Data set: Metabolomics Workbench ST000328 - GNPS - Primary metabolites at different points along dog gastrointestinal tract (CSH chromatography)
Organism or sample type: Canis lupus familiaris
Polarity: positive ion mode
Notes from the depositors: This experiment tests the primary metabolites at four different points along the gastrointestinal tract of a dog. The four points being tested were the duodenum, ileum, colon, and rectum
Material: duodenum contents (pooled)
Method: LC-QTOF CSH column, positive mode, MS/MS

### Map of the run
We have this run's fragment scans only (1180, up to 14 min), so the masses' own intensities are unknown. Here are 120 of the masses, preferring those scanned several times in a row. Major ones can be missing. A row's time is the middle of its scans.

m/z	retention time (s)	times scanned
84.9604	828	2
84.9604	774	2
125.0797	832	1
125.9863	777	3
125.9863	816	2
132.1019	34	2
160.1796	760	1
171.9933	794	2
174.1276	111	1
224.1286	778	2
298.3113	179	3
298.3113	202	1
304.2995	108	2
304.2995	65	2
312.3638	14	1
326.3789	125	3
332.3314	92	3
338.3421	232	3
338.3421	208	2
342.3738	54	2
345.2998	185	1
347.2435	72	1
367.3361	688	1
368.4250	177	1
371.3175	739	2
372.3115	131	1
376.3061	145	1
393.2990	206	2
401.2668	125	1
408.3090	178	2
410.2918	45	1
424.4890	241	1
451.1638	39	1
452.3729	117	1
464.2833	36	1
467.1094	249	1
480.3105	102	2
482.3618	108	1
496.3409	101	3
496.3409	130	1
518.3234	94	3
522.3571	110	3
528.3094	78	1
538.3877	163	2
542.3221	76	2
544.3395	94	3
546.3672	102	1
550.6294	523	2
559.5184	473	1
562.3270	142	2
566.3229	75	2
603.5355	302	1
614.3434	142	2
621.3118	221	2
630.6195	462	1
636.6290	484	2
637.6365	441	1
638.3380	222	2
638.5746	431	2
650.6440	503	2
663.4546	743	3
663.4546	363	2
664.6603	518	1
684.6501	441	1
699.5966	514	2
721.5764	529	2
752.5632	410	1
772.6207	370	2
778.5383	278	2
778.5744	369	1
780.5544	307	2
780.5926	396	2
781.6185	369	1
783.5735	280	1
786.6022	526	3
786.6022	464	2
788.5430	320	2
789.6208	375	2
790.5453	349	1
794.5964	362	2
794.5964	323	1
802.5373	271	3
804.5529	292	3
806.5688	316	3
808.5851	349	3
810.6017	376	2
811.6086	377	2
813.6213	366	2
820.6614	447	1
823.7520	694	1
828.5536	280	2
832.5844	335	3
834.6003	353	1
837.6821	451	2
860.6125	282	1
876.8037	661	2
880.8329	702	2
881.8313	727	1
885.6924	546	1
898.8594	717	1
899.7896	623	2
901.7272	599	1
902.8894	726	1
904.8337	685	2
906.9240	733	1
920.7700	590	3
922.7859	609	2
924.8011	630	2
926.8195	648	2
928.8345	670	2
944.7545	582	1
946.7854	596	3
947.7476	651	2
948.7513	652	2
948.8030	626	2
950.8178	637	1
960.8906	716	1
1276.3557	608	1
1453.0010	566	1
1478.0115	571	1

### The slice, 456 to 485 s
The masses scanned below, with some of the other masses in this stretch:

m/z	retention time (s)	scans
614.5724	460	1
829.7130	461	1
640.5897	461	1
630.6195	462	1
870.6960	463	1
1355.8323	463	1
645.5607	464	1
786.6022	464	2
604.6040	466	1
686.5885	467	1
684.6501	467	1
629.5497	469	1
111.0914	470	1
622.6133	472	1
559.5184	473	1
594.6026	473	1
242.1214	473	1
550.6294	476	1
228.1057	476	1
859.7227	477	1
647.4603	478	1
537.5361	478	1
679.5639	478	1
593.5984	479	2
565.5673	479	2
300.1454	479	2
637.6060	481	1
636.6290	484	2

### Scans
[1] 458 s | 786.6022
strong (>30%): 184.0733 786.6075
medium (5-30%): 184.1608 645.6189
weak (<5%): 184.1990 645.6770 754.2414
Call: Lipid: PC 36:2 (C44H84NO8P, [M+H]+). Sum composition; the individual chains are not resolved.
Annotated peaks:
- 184.0733: C5H15NO4P+
- 645.6189: C43H81O3+
- 786.6075: C44H85NO8P+ precursor

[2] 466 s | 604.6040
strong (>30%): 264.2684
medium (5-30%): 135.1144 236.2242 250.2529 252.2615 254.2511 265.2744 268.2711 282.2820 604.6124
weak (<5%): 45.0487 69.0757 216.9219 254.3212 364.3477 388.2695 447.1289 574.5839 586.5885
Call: Fragments are those of a ceramide. Mass fits Cer 18:1;O2/22:0, C40H79NO3, as [M+H-H2O]+. Double-bond positions are not determined.
Annotated peaks:
- 250.2529: C17H32N+
- 264.2684: C18H34N+

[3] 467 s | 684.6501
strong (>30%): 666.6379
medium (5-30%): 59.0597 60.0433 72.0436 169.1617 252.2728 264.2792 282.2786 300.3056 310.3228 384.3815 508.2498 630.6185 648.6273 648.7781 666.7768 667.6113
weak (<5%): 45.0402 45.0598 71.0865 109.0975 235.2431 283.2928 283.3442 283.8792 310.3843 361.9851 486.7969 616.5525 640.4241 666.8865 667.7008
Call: C42H86NO5+; most likely C42H85NO5 as [M+H]+. No structure assigned. Estimated probability 0.94.
Annotated peaks:
- 72.0436: C3H6NO+
- 235.2431: C17H31+
- 282.2786: C18H36NO+
- 384.3815: C24H50NO2+
- 630.6185: C42H80NO2+
- 648.6273: C42H82NO3+
- 666.6379: C42H84NO4+

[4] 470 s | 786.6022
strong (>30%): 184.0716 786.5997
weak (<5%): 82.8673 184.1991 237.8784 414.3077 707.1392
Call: Tentative composition C44H85NO8P+.

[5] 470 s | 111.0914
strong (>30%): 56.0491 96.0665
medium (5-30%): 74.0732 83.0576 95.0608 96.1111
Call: Ion formula C6H11N2+; adduct and structure open. A better scan would help confirm this. Estimated probability 0.98.
Annotated peaks:
- 56.0491: C3H6N+
- 95.0608: C5H7N2+

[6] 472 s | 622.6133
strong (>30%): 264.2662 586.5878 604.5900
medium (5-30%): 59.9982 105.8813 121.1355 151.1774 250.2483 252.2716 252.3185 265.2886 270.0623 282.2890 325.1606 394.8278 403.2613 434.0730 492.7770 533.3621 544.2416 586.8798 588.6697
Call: Tentative composition C40H80NO3+.

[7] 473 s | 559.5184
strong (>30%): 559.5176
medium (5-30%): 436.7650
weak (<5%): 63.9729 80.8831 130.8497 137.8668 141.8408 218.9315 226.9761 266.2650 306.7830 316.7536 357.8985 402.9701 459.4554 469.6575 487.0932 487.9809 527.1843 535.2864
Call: Tentative composition C34H68N2NaO2+. Another ion of the same compound would help confirm this.

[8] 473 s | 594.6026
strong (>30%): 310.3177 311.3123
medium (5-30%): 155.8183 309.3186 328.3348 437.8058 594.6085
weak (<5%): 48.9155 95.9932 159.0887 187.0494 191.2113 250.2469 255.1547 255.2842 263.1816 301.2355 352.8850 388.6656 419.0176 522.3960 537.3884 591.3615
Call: Tentative composition C38H77N2O2+. What was isolated is the M+1 isotope of that ion.

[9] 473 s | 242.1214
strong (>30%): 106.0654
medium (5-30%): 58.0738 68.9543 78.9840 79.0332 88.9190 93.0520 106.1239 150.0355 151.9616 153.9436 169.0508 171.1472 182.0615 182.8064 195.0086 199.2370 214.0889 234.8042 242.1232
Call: Tentative composition C12H20NO2S+. Estimated probability 0.56.
Annotated peaks:
- 78.9840: CH3O2S+
- 106.0654: C7H8N+
- 214.0889: C10H16NO2S+
- 242.1232: C12H20NO2S+ precursor

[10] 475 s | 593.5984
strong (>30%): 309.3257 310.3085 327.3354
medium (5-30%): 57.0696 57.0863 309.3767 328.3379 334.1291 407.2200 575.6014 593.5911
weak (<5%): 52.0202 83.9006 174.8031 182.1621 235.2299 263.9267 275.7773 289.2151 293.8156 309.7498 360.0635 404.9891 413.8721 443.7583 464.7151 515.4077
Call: Ion formula C38H77N2O2+; adduct and structure open. A better scan would help confirm this.

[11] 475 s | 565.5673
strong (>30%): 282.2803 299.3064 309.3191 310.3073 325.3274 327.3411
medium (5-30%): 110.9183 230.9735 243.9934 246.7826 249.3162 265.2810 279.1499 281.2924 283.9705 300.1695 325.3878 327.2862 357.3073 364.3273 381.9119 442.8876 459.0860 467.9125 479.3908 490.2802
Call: Tentative composition C36H73N2O2+. A better scan would help confirm this. Much of the strong signal is not assigned to this ion.

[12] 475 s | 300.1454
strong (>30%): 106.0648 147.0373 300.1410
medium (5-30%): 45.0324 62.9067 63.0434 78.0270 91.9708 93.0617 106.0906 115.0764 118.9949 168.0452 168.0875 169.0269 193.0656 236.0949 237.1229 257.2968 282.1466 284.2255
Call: Low-mass fragments fit 106.0648 C7H8N+, 63.0434 C2H7O2+.

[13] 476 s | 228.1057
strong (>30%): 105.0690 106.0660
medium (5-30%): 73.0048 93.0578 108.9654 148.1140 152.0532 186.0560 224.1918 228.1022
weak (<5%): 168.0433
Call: C11H18NO2S+; most likely C11H17NO2S as [M+H]+. No structure assigned. Estimated probability 0.72.
Annotated peaks:
- 93.0578: C6H7N+•
- 105.0690: C8H9+
- 106.0660: C7H8N+
- 152.0532: C8H10NS+

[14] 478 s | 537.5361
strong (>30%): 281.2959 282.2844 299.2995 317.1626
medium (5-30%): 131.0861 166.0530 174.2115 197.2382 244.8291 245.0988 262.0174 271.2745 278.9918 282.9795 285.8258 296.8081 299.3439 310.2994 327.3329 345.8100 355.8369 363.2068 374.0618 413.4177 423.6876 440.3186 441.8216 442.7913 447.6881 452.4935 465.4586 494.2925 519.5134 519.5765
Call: Tentative composition C34H69N2O2+. Much of the strong signal is not assigned to this ion.

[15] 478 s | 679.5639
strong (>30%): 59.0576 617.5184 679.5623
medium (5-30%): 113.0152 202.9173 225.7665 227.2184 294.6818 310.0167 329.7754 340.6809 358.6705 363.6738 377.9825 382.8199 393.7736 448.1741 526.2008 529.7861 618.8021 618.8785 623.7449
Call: Reads as inorganic or metal-containing ion. Estimated probability 0.65.

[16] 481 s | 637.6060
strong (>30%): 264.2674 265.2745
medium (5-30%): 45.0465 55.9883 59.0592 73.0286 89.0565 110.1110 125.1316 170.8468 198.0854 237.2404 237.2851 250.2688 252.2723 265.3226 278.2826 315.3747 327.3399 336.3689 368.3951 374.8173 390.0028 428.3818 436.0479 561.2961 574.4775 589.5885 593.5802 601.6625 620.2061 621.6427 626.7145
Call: Low-mass fragments fit 125.1316 C9H17+, 73.0286 C3H5O2+.

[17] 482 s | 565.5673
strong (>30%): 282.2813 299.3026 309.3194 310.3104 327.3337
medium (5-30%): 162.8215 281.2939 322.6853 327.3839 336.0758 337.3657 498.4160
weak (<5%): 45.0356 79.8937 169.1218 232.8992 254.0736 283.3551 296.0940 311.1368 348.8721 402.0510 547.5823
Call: Tentative composition C36H73N2O2+. A better scan would help confirm this.

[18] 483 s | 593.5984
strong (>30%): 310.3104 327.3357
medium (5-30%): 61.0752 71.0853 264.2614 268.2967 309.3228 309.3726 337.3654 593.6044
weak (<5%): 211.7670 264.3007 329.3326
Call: Ion formula C38H77N2O2+; adduct and structure open. A better scan would help confirm this. Estimated probability 0.92.
Possible structures for C38H76N2O2 [M+H]+ (probability):
- 0.31 CCCCCCCCCCCCCCCCCC(=O)NCCNC(=O)CCCCCCCCCCCCCCCCC
- 0.12 CC(C)CCCCCCCCCCCCCCC(=O)NCCNC(=O)CCCCCCCCCCCCCCC(C)C
- 0.57 something else
Annotated peaks:
- 61.0752: C2H9N2+
- 71.0853: C5H11+
- 310.3104: C20H40NO+
- 327.3357: C20H43N2O+
- 593.6044: C38H77N2O2+ precursor

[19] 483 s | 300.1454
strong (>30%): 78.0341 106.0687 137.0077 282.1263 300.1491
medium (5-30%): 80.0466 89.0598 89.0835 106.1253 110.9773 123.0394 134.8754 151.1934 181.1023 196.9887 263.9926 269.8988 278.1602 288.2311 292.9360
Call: Low-mass fragments fit 89.0598 C4H9O2+, 78.0341 C5H4N+.

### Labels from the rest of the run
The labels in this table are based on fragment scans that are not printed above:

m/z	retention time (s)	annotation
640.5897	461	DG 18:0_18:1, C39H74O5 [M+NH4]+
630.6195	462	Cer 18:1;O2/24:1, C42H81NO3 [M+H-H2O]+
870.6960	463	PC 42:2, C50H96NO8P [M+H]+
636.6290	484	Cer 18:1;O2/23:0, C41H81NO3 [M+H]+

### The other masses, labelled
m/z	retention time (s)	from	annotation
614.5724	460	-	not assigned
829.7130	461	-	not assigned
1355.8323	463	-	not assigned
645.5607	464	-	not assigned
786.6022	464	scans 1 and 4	PC 36:2, C44H84NO8P [M+H]+
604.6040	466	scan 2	Cer 18:1;O2/22:0, C40H79NO3 [M+H-H2O]+
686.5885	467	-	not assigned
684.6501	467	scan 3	probably C42H85NO5 [M+H]+
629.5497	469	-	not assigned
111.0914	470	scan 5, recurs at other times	probably C6H11N2+ (perhaps background, or a peak's tail)
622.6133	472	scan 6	tentatively C40H80NO3+
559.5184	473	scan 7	tentatively C34H68N2NaO2+
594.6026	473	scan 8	perhaps an isotope peak of C38H77N2O2+
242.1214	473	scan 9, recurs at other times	tentatively C12H20NO2S+ (perhaps background, or a peak's tail)
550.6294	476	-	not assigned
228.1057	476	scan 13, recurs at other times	probably C11H17NO2S [M+H]+ (perhaps background, or a peak's tail)
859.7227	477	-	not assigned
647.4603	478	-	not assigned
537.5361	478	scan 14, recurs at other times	tentatively C34H69N2O2+ (the spectrum may be mixed) (perhaps background, or a peak's tail)
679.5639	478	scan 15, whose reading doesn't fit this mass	not assigned
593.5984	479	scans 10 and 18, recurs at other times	probably C38H77N2O2+ (perhaps background, or a peak's tail)
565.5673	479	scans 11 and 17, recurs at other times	tentatively C36H73N2O2+ (the spectrum may be mixed) (perhaps background, or a peak's tail)
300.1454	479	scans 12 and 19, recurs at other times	not assigned (perhaps background, or a peak's tail)
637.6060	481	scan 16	not assigned